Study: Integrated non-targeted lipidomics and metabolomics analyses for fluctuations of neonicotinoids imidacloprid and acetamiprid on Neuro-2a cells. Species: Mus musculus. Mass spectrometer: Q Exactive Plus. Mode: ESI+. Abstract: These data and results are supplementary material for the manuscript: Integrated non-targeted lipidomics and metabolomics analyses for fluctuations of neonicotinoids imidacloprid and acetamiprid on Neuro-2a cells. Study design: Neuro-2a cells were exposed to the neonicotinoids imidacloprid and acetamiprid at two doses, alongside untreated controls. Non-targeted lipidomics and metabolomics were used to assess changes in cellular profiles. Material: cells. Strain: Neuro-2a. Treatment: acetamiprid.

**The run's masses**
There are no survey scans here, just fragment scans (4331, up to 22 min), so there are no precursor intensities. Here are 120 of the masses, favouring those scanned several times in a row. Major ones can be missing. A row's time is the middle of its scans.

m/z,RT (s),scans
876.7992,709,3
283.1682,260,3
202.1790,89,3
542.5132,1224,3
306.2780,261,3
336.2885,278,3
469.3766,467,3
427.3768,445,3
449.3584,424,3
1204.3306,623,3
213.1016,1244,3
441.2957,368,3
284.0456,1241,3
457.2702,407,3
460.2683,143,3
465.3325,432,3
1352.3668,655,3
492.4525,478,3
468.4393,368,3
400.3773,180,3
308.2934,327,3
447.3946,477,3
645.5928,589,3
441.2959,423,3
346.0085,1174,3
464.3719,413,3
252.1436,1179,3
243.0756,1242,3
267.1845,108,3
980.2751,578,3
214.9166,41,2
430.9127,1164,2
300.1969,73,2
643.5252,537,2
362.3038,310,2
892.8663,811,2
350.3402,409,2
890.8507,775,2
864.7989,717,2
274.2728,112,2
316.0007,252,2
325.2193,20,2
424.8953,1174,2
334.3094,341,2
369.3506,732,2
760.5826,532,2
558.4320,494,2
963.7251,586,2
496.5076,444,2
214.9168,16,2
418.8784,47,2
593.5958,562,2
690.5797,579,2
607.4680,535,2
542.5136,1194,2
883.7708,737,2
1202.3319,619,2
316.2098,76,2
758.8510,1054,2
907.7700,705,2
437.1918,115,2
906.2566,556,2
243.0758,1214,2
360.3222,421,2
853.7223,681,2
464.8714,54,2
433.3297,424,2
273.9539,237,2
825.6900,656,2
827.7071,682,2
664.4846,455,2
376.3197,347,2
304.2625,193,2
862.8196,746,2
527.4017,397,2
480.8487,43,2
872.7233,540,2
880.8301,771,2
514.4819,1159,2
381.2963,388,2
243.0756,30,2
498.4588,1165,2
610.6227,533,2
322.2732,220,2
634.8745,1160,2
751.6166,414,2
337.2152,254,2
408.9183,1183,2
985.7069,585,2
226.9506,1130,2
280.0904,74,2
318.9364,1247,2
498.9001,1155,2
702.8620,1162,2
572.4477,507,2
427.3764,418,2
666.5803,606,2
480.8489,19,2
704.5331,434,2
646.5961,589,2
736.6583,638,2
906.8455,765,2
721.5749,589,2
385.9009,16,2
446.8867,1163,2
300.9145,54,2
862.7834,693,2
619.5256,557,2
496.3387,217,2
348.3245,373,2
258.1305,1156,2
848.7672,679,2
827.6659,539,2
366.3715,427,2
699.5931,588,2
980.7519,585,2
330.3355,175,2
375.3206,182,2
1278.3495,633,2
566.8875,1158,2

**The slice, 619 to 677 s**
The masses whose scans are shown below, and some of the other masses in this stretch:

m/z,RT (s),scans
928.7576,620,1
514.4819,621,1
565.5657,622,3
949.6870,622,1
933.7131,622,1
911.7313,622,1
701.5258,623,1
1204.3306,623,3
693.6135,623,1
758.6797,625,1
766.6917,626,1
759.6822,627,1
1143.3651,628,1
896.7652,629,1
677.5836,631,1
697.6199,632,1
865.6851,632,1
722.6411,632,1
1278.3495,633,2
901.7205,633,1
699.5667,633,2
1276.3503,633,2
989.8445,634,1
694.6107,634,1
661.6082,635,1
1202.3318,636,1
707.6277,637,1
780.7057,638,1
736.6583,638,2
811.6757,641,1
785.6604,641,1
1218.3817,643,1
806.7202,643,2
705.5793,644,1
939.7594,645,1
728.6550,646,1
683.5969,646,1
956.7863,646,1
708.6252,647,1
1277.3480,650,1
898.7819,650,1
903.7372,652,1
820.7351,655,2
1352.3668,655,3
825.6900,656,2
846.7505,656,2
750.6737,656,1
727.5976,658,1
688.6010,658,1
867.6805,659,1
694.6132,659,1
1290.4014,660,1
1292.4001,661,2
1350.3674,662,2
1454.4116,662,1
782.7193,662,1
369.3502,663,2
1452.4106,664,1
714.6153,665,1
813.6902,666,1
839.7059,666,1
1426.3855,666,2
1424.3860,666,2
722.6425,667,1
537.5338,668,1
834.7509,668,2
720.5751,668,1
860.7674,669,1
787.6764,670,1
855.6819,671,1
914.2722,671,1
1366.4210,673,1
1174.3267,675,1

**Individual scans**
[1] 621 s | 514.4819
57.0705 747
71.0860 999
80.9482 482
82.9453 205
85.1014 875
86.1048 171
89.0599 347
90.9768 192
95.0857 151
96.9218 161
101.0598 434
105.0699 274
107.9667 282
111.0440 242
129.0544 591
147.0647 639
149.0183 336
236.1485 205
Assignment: Fragments with one fitting formula: 129.0544 C6H9O3+, 111.0440 C6H7O2+, 105.0699 C8H9+, 101.0598 C5H9O2+, 95.0857 C7H11+, 89.0599 C4H9O2+, 85.1014 C6H13+, 71.0860 C5H11+. No formula scored well. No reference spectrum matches.

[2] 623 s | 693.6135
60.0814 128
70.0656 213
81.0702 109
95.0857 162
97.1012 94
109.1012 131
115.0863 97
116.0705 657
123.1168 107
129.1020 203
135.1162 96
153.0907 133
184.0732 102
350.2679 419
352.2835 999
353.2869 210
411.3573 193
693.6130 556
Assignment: Fragments with one fitting formula: 135.1162 C10H15+, 129.1020 C6H13N2O+, 116.0705 C5H10NO2+, 115.0863 C5H11N2O+, 109.1012 C8H13+, 97.1012 C7H13+, 95.0857 C7H11+, 81.0702 C6H9+, 70.0656 C4H8N+, 60.0814 C3H10N+. Ranked ion formulas (unconfirmed): C42H81N2O5+ 0.08. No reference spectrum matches.

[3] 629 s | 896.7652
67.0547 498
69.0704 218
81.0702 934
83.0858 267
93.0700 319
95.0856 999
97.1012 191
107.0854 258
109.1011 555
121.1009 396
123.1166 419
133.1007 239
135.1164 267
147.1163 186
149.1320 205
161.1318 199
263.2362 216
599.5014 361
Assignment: Level 3: TG 54:6 | C57H98O6 | [M+NH4]+.
Peak formulas, by exact mass: 599.5014 C39H67O4+ | 263.2362 C18H31O+ | 161.1318 C12H17+ | 149.1320 C11H17+ | 147.1163 C11H15+ | 135.1164 C10H15+ | 133.1007 C10H13+ | 109.1011 C8H13+ | 107.0854 C8H11+ | 97.1012 C7H13+ | 95.0856 C7H11+ | 93.0700 C7H9+ | 83.0858 C6H11+ | 81.0702 C6H9+ | 69.0704 C5H9+ | 67.0547 C5H7+

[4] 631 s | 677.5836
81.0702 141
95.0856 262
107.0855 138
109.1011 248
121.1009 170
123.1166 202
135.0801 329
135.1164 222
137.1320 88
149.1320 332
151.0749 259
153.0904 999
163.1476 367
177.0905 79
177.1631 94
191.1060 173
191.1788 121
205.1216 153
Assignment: C46H77O3+; most likely C46H76O3 as [M+H]+. No structure assigned. Estimated probability 0.71.
Structure candidates for C46H76O3 [M+H]+, most likely first: CCCCCCCCCCCCCCCCCC(=O)Oc1cc2c(c(C)c1C)OC(C)(CCC=C(C)CCC=C(C)CCC=C(C)C)CC2 (in silico) 0.14 | CC(C)=CCCC(C)=CCCC(C)=CCCC(=O)Oc1c(C)c(C)c2c(c1C)CCC(C)(CCCC(C)CCCC(C)CCCC(C)C)O2 0.04 | not listed 0.82
Peak formulas, by exact mass: 205.1216 C13H17O2+ | 191.1788 C14H23+ | 191.1060 C12H15O2+ | 177.1631 C13H21+ | 177.0905 C11H13O2+ | 163.1476 C12H19+ | 153.0904 C9H13O2+ | 151.0749 C9H11O2+ | 149.1320 C11H17+ | 137.1320 C10H17+ | 135.1164 C10H15+ | 135.0801 C9H11O+ | 109.1011 C8H13+ | 107.0855 C8H11+ | 95.0856 C7H11+ | 81.0702 C6H9+

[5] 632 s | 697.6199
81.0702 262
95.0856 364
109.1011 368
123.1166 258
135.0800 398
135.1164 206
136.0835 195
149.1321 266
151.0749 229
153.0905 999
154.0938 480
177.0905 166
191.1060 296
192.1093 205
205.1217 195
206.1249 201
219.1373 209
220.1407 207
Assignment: Fragments with one fitting formula: 149.1321 C11H17+, 135.1164 C10H15+, 135.0800 C9H11O+, 109.1011 C8H13+, 95.0856 C7H11+, 81.0702 C6H9+. No formula scored well. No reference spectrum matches.

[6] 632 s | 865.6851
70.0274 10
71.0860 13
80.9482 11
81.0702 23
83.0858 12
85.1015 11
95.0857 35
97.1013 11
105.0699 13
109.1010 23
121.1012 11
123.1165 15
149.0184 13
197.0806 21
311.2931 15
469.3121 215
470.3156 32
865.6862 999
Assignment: [M+Na]+ of C53H94O7; a weak lead is CCCCCCCCCCCCCCCCCC(=O)OCC1OC(OC2CCC3(C)C(=CCC4C3CCC3(C)C(C(C)CCC(CC)C(C)C)CCC43)C2)C(O)C(O)C1O or something close to it. Estimated probability 0.62. Likely class: Steroids and steroid derivatives.
Peak formulas, by exact mass: 865.6862 C53H94NaO7+ (precursor) | 469.3121 C24H46NaO7+ | 311.2931 C20H39O2+ | 197.0806 C10H13O4+ | 109.1010 C8H13+ | 105.0699 C8H9+ | 97.1013 C7H13+ | 95.0857 C7H11+ | 85.1015 C6H13+ | 83.0858 C6H11+ | 81.0702 C6H9+ | 71.0860 C5H11+

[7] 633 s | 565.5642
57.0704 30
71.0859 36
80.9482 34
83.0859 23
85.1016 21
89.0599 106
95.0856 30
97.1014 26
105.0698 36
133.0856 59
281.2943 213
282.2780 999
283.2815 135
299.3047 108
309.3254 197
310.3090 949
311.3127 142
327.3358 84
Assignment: [M+H]+ of C36H72N2O2; probably N-[2-(hexadecanoylamino)ethyl]octadecanamide, CCCCCCCCCCCCCCCCCC(=O)NCCNC(=O)CCCCCCCCCCCCCCC or a near isomer. Estimated probability 0.72. Likely class: Fatty Acyls.
Peak formulas, by exact mass: 327.3358 C20H43N2O+ | 310.3090 C20H40NO+ | 309.3254 C20H41N2+ | 299.3047 C18H39N2O+ | 282.2780 C18H36NO+ | 281.2943 C18H37N2+

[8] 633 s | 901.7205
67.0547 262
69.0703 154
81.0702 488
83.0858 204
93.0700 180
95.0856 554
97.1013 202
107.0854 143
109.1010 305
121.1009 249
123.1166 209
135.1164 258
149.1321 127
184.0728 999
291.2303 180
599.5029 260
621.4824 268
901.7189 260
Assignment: Comes out with scan 3, and together they fit one molecule, C57H98O6, as [M+NH4]+ there and [M+Na]+ here. Going by this scan only: Fragments with one fitting formula: 149.1321 C11H17+, 135.1164 C10H15+, 109.1010 C8H13+, 107.0854 C8H11+, 97.1013 C7H13+, 95.0856 C7H11+, 93.0700 C7H9+, 83.0858 C6H11+, 81.0702 C6H9+, 69.0703 C5H9+, 67.0547 C5H7+. No formula scored well. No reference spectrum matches.

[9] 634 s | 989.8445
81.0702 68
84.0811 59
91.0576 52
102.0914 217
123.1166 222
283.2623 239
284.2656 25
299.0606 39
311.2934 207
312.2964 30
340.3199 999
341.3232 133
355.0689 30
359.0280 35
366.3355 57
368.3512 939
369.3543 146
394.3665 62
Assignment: Fragments with one fitting formula: 102.0914 C5H12NO+, 84.0811 C5H10N+, 81.0702 C6H9+. No formula scored well. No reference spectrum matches.

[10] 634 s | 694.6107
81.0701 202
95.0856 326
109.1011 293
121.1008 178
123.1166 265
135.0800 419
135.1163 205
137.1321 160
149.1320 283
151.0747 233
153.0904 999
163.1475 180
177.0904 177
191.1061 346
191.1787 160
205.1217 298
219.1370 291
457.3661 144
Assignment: Comes out with scan 4, and together they fit one molecule, C46H76O3, as [M+H]+ there and [M+NH4]+ here. So this ion is probably C46H80NO3+.
Structure candidates for C46H76O3 [M+NH4]+, most likely first: CCCCCCCCCCCCCCCCCC(=O)Oc1cc2c(c(C)c1C)OC(C)(CCC=C(C)CCC=C(C)CCC=C(C)C)CC2 (in silico) 0.11 | not listed 0.89
Peak formulas, by exact mass: 457.3661 C30H49O3+ | 219.1370 C14H19O2+ | 205.1217 C13H17O2+ | 191.1787 C14H23+ | 191.1061 C12H15O2+ | 177.0904 C11H13O2+ | 163.1475 C12H19+ | 153.0904 C9H13O2+ | 151.0747 C9H11O2+ | 149.1320 C11H17+ | 137.1321 C10H17+ | 135.1163 C10H15+ | 135.0800 C9H11O+ | 109.1011 C8H13+ | 95.0856 C7H11+ | 81.0701 C6H9+

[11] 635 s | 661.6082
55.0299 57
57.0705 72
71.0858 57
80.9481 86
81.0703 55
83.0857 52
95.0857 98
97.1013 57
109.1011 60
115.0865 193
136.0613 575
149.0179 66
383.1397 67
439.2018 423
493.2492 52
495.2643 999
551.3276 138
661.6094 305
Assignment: Fragments with one fitting formula: 115.0865 C5H11N2O+, 109.1011 C8H13+, 97.1013 C7H13+, 95.0857 C7H11+, 83.0857 C6H11+, 81.0703 C6H9+, 71.0858 C5H11+. No formula scored well. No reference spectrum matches.

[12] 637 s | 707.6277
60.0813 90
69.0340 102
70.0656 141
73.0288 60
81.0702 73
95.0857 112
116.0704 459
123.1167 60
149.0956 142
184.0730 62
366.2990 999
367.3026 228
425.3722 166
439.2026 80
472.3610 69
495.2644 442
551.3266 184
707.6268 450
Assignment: Fragments with one fitting formula: 116.0704 C5H10NO2+, 95.0857 C7H11+, 81.0702 C6H9+, 73.0288 C3H5O2+, 70.0656 C4H8N+, 69.0340 C4H5O+, 60.0813 C3H10N+. No formula scored well. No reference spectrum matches.

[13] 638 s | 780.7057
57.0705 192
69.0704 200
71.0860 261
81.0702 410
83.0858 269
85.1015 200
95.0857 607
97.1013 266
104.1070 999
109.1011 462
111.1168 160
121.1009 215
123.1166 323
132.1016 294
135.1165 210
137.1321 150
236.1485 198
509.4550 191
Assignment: Ion formula C48H94NO6+; adduct and structure open. Estimated probability 0.95. Likely class: Glycerolipids.
Peak formulas, by exact mass: 509.4550 C32H61O4+ | 236.1485 C10H22NO5+ | 137.1321 C10H17+ | 135.1165 C10H15+ | 111.1168 C8H15+ | 109.1011 C8H13+ | 97.1013 C7H13+ | 95.0857 C7H11+ | 85.1015 C6H13+ | 83.0858 C6H11+ | 81.0702 C6H9+ | 71.0860 C5H11+ | 69.0704 C5H9+ | 57.0705 C4H9+

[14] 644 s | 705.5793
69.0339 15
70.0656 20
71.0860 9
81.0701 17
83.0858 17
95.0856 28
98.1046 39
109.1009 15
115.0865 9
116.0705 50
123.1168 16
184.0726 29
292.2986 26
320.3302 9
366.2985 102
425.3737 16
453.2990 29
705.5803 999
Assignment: Fragments with one fitting formula: 116.0705 C5H10NO2+, 115.0865 C5H11N2O+, 109.1009 C8H13+, 95.0856 C7H11+, 83.0858 C6H11+, 81.0701 C6H9+, 71.0860 C5H11+, 70.0656 C4H8N+, 69.0339 C4H5O+. No formula scored well. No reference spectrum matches.

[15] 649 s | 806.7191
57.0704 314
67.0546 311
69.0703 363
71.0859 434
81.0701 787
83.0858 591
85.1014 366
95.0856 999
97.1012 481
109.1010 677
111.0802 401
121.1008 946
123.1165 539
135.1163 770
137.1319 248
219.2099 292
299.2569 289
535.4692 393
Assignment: [M+NH4]+ of TG 47:2, C50H92O6 (rule-based lipid annotation).
Peak formulas, by exact mass: 299.2569 C18H35O3+ | 219.2099 C16H27+ | 137.1319 C10H17+ | 135.1163 C10H15+ | 111.0802 C7H11O+ | 109.1010 C8H13+ | 97.1012 C7H13+ | 95.0856 C7H11+ | 85.1014 C6H13+ | 83.0858 C6H11+ | 81.0701 C6H9+ | 71.0859 C5H11+ | 69.0703 C5H9+ | 67.0546 C5H7+ | 57.0704 C4H9+

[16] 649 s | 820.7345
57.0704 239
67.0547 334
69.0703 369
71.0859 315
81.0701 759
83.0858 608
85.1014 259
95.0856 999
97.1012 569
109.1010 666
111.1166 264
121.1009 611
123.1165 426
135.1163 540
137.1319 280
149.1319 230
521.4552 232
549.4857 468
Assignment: [M+NH4]+ of TG 48:2, C51H94O6 (rule-based lipid annotation).
Peak formulas, by exact mass: 549.4857 C35H65O4+ | 521.4552 C33H61O4+ | 149.1319 C11H17+ | 137.1319 C10H17+ | 135.1163 C10H15+ | 111.1166 C8H15+ | 109.1010 C8H13+ | 97.1012 C7H13+ | 95.0856 C7H11+ | 85.1014 C6H13+ | 83.0858 C6H11+ | 81.0701 C6H9+ | 71.0859 C5H11+ | 69.0703 C5H9+ | 67.0547 C5H7+ | 57.0704 C4H9+

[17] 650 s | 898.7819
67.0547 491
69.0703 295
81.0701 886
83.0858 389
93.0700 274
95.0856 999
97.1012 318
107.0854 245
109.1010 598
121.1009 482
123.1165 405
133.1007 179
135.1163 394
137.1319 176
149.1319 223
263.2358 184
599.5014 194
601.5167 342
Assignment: Lipid: TG 54:5 (C57H100O6, [M+NH4]+).
Peak formulas, by exact mass: 601.5167 C39H69O4+ | 599.5014 C39H67O4+ | 263.2358 C18H31O+ | 149.1319 C11H17+ | 137.1319 C10H17+ | 135.1163 C10H15+ | 133.1007 C10H13+ | 109.1010 C8H13+ | 107.0854 C8H11+ | 97.1012 C7H13+ | 95.0856 C7H11+ | 93.0700 C7H9+ | 83.0858 C6H11+ | 81.0701 C6H9+ | 69.0703 C5H9+ | 67.0547 C5H7+

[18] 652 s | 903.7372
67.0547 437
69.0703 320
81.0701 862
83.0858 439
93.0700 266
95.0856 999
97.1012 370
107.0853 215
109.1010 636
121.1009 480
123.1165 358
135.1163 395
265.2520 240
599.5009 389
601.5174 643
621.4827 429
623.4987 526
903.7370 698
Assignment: Appears at about the same time as scan 17, and the two masses fit one molecule, C57H100O6, as [M+NH4]+ there and [M+Na]+ here. That would make the ion C57H100NaO6+.
Peak formulas, by exact mass: 903.7370 C57H100NaO6+ (precursor) | 623.4987 C39H68NaO4+ | 621.4827 C39H66NaO4+ | 265.2520 C18H33O+ | 135.1163 C10H15+ | 109.1010 C8H13+ | 107.0853 C8H11+ | 97.1012 C7H13+ | 95.0856 C7H11+ | 93.0700 C7H9+ | 83.0858 C6H11+ | 81.0701 C6H9+ | 69.0703 C5H9+ | 67.0547 C5H7+

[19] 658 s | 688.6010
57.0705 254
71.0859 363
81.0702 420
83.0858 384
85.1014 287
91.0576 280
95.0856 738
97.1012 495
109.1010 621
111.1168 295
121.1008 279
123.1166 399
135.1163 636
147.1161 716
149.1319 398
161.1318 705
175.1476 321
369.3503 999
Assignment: CE 20:5, C47H74O2, [M+NH4]+; cholesteryl ester by its class-specific fragments.
Peak formulas, by exact mass: 369.3503 C27H45+ | 175.1476 C13H19+ | 161.1318 C12H17+ | 149.1319 C11H17+ | 147.1161 C11H15+ | 135.1163 C10H15+ | 111.1168 C8H15+ | 109.1010 C8H13+ | 97.1012 C7H13+ | 95.0856 C7H11+ | 85.1014 C6H13+ | 83.0858 C6H11+ | 81.0702 C6H9+ | 71.0859 C5H11+ | 57.0705 C4H9+

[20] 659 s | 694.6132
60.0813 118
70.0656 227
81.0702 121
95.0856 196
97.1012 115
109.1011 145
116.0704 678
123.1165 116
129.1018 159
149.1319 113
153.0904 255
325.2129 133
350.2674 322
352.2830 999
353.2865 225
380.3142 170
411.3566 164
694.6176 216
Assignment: Fragments with one fitting formula: 149.1319 C11H17+, 116.0704 C5H10NO2+, 109.1011 C8H13+, 97.1012 C7H13+, 95.0856 C7H11+, 81.0702 C6H9+, 70.0656 C4H8N+, 60.0813 C3H10N+. No formula scored well. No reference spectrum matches.

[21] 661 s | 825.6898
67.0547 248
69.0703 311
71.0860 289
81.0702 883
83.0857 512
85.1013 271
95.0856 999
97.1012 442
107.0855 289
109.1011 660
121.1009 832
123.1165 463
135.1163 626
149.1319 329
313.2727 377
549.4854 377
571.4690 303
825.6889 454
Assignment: This mass peaks at the same time as that of scan 16, and the two masses fit one molecule, C51H94O6, as [M+NH4]+ there and [M+Na]+ here. The ion is then C51H94NaO6+.
Peak formulas, by exact mass: 825.6889 C51H94NaO6+ (precursor) | 571.4690 C35H64NaO4+ | 313.2727 C19H37O3+ | 149.1319 C11H17+ | 135.1163 C10H15+ | 109.1011 C8H13+ | 107.0855 C8H11+ | 97.1012 C7H13+ | 95.0856 C7H11+ | 85.1013 C6H13+ | 83.0857 C6H11+ | 81.0702 C6H9+ | 71.0860 C5H11+ | 69.0703 C5H9+ | 67.0547 C5H7+

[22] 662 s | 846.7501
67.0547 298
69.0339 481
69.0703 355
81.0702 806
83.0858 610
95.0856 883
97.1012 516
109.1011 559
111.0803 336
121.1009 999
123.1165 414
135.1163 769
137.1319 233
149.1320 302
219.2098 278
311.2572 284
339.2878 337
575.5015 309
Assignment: Level 3: TG 50:3 | C53H96O6 | [M+NH4]+.
Peak formulas, by exact mass: 575.5015 C37H67O4+ | 339.2878 C21H39O3+ | 311.2572 C19H35O3+ | 219.2098 C16H27+ | 149.1320 C11H17+ | 137.1319 C10H17+ | 135.1163 C10H15+ | 111.0803 C7H11O+ | 109.1011 C8H13+ | 97.1012 C7H13+ | 95.0856 C7H11+ | 83.0858 C6H11+ | 81.0702 C6H9+ | 69.0703 C5H9+ | 69.0339 C4H5O+ | 67.0547 C5H7+

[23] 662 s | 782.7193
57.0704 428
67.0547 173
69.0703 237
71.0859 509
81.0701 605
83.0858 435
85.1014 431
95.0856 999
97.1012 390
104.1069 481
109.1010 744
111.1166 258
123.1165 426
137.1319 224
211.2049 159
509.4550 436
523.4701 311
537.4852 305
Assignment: Ion formula C48H96NO6+; adduct and structure open. Estimated probability 0.99. Likely class: Glycerolipids.
Peak formulas, by exact mass: 537.4852 C34H65O4+ | 523.4701 C33H63O4+ | 509.4550 C32H61O4+ | 211.2049 C14H27O+ | 137.1319 C10H17+ | 111.1166 C8H15+ | 109.1010 C8H13+ | 97.1012 C7H13+ | 95.0856 C7H11+ | 85.1014 C6H13+ | 83.0858 C6H11+ | 81.0701 C6H9+ | 71.0859 C5H11+ | 69.0703 C5H9+ | 67.0547 C5H7+ | 57.0704 C4H9+

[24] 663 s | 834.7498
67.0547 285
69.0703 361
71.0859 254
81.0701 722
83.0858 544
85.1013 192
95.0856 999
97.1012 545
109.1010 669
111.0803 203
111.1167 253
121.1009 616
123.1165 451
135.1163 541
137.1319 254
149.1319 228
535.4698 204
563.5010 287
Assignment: Lipid: TG 49:2 (C52H96O6, [M+NH4]+). Sum composition; the individual chains are not resolved.
Peak formulas, by exact mass: 563.5010 C36H67O4+ | 535.4698 C34H63O4+ | 149.1319 C11H17+ | 137.1319 C10H17+ | 135.1163 C10H15+ | 111.1167 C8H15+ | 111.0803 C7H11O+ | 109.1010 C8H13+ | 97.1012 C7H13+ | 95.0856 C7H11+ | 85.1013 C6H13+ | 83.0858 C6H11+ | 81.0701 C6H9+ | 71.0859 C5H11+ | 69.0703 C5H9+ | 67.0547 C5H7+

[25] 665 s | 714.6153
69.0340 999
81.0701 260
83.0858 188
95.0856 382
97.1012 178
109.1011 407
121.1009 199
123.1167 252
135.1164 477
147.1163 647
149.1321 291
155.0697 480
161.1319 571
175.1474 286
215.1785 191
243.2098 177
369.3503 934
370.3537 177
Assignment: Fragments are those of a cholesteryl ester. Mass fits CE 22:6, C49H76O2, as [M+NH4]+.
Peak formulas, by exact mass: 369.3503 C27H45+ | 243.2098 C18H27+ | 215.1785 C16H23+ | 175.1474 C13H19+ | 161.1319 C12H17+ | 149.1321 C11H17+ | 147.1163 C11H15+ | 135.1164 C10H15+ | 109.1011 C8H13+ | 97.1012 C7H13+ | 95.0856 C7H11+ | 83.0858 C6H11+ | 81.0701 C6H9+ | 69.0340 C4H5O+

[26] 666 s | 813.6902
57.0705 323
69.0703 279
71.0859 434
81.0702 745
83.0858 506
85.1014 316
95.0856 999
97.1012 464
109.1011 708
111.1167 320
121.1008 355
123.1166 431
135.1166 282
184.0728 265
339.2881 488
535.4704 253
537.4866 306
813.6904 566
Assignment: Ion formula probably C50H94NaO6+.
Peak formulas, by exact mass: 813.6904 C50H94NaO6+ (precursor) | 135.1166 C10H15+ | 111.1167 C8H15+ | 109.1011 C8H13+ | 97.1012 C7H13+ | 95.0856 C7H11+ | 85.1014 C6H13+ | 83.0858 C6H11+ | 81.0702 C6H9+ | 71.0859 C5H11+ | 69.0703 C5H9+ | 57.0705 C4H9+

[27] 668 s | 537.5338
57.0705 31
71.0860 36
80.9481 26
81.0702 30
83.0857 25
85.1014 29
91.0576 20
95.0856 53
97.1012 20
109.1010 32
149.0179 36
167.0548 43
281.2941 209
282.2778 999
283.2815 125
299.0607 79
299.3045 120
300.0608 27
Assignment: [M+H]+ of C34H68N2O2; probably N-[2-(hexadecanoylamino)ethyl]hexadecanamide, CCCCCCCCCCCCCCCC(=O)NCCNC(=O)CCCCCCCCCCCCCCC or a near isomer. Estimated probability 0.71. Likely class: Fatty Acyls.
Peak formulas, by exact mass: 299.3045 C18H39N2O+ | 282.2778 C18H36NO+ | 281.2941 C18H37N2+ | 95.0856 C7H11+

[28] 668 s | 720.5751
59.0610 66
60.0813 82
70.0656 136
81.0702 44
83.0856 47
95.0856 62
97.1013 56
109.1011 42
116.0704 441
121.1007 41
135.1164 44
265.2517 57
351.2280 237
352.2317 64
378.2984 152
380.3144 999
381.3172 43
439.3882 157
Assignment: Ion formula probably C43H78NO7+. Estimated probability 0.80.
Peak formulas, by exact mass: 380.3144 C23H42NO3+ | 378.2984 C23H40NO3+ | 265.2517 C18H33O+ | 135.1164 C10H15+ | 109.1011 C8H13+ | 97.1013 C7H13+ | 95.0856 C7H11+ | 83.0856 C6H11+ | 81.0702 C6H9+

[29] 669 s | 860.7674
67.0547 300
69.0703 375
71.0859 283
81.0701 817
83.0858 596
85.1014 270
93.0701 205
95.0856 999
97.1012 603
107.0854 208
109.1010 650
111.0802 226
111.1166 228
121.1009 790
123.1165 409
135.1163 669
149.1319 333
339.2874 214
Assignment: C54H102NO6+; most likely C54H98O6 as [M+NH4]+. No structure assigned. Estimated probability 0.98. Likely class: Glycerolipids.
Peak formulas, by exact mass: 149.1319 C11H17+ | 135.1163 C10H15+ | 111.1166 C8H15+ | 111.0802 C7H11O+ | 109.1010 C8H13+ | 107.0854 C8H11+ | 97.1012 C7H13+ | 95.0856 C7H11+ | 93.0701 C7H9+ | 85.1014 C6H13+ | 83.0858 C6H11+ | 81.0701 C6H9+ | 71.0859 C5H11+ | 69.0703 C5H9+ | 67.0547 C5H7+

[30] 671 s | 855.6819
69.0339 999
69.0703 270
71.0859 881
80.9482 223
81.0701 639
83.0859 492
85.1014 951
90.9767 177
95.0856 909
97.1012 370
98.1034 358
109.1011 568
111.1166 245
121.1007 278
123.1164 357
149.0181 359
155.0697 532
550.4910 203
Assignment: Appears at about the same time as scan 24, and together they fit one molecule, C52H96O6, as [M+NH4]+ there and [M+K]+ here. The ion is then C52H96KO6+.
Peak formulas, by exact mass: 155.0697 C8H11O3+ | 111.1166 C8H15+ | 109.1011 C8H13+ | 97.1012 C7H13+ | 95.0856 C7H11+ | 85.1014 C6H13+ | 83.0859 C6H11+ | 81.0701 C6H9+ | 71.0859 C5H11+ | 69.0703 C5H9+ | 69.0339 C4H5O+

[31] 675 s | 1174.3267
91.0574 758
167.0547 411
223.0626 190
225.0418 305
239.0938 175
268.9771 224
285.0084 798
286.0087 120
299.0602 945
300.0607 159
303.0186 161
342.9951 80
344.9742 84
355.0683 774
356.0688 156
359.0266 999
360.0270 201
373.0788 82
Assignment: Likely siloxane background ion. Estimated probability 0.95.

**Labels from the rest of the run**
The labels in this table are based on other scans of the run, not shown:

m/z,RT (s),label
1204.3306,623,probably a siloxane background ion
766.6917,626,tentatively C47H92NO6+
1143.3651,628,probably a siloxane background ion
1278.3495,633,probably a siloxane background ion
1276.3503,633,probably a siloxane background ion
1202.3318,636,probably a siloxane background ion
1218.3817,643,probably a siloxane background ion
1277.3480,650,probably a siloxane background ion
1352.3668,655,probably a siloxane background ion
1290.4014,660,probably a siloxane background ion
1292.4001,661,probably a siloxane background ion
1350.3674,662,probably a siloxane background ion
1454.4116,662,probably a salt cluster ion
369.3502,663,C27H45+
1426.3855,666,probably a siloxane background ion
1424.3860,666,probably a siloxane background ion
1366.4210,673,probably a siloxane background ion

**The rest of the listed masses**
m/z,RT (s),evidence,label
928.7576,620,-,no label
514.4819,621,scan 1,no label
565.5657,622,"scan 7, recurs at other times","likely N-[2-(hexadecanoylamino)ethyl]octadecanamide or an isomer, C36H72N2O2 [M+H]+, usually a lab contaminant (perhaps background, or a peak's tail)"
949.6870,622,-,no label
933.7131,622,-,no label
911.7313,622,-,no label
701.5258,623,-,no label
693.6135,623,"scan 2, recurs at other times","no label (perhaps background, or a peak's tail)"
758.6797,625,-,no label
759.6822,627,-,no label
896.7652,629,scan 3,"TG 54:6, C57H98O6 [M+NH4]+"
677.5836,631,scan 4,probably C46H76O3 [M+H]+
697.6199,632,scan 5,no label
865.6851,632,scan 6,"tentatively CCCCCCCCCCCCCCCCCC(=O)OCC1OC(OC2CCC3(C)C(=CCC4C3CCC3(C)C(C(C)CCC(CC)C(C)C)CCC43)C2)C(O)C(O)C1O or an isomer, C53H94O7 [M+Na]+"
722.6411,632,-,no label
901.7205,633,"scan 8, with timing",probably [M+Na]+ of the molecule that gives 896.7652 (TG 54:6)
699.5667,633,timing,probably [M+Na]+ of the molecule that gives 677.5836 (C46H76O3)
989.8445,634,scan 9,no label
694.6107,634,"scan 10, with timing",probably [M+NH4]+ of the molecule that gives 677.5836 (C46H76O3)
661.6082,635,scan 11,no label
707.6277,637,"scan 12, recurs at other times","no label (perhaps background, or a peak's tail)"
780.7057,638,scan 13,C48H94NO6+
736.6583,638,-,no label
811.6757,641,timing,probably [M+Na]+ of the molecule that gives 806.7202 (TG 47:2)
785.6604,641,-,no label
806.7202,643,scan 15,"TG 47:2, C50H92O6 [M+NH4]+"
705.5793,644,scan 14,no label
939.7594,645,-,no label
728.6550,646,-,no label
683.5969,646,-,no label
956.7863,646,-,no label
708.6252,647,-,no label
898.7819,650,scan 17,"TG 54:5, C57H100O6 [M+NH4]+"
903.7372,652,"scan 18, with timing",probably [M+Na]+ of the molecule that gives 898.7819 (TG 54:5)
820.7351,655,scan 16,"TG 48:2, C51H94O6 [M+NH4]+"
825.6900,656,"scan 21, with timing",probably [M+Na]+ of the molecule that gives 820.7351 (TG 48:2)
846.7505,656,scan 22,"TG 50:3, C53H96O6 [M+NH4]+"
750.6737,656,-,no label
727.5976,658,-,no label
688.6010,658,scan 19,"CE 20:5, C47H74O2 [M+NH4]+"
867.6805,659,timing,probably [M+K]+ of the molecule that gives 846.7505 (TG 50:3)
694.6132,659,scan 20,no label
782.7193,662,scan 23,C48H96NO6+
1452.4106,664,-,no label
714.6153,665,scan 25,"CE 22:6, C49H76O2 [M+NH4]+"
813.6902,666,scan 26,tentatively C50H94NaO6+
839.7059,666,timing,probably [M+Na]+ of the molecule that gives 834.7509 (TG 49:2)
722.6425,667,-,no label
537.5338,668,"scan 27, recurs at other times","likely N-[2-(hexadecanoylamino)ethyl]hexadecanamide or an isomer, C34H68N2O2 [M+H]+, usually a lab contaminant (perhaps background, or a peak's tail)"
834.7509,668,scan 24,"TG 49:2, C52H96O6 [M+NH4]+"
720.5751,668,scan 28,tentatively C43H78NO7+
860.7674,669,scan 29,probably C54H98O6 [M+NH4]+
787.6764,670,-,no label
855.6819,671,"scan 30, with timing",probably [M+K]+ of the molecule that gives 834.7509 (TG 49:2)
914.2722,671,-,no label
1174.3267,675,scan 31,probably a siloxane background ion

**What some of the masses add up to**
- At 629 s, 2 masses probably come from one molecule, TG 54:6 (C57H98O6): 896.7652 [M+NH4]+ and 901.7205 [M+Na]+.
- At 631 s, 3 masses probably come from one molecule, C46H76O3: 677.5836 [M+H]+, 699.5667 [M+Na]+ and 694.6107 [M+NH4]+.
- At 643 s, 2 masses probably come from one molecule, TG 47:2 (C50H92O6): 806.7202 [M+NH4]+ and 811.6757 [M+Na]+.
- At 650 s, 2 masses probably come from one molecule, TG 54:5 (C57H100O6): 898.7819 [M+NH4]+ and 903.7372 [M+Na]+.
- At 655 s, 2 masses probably come from one molecule, TG 48:2 (C51H94O6): 820.7351 [M+NH4]+ and 825.6900 [M+Na]+.
- At 656 s, 2 masses probably come from one molecule, TG 50:3 (C53H96O6): 846.7505 [M+NH4]+ and 867.6805 [M+K]+.
- At 668 s, 3 masses probably come from one molecule, TG 49:2 (C52H96O6): 834.7509 [M+NH4]+, 839.7059 [M+Na]+ and 855.6819 [M+K]+.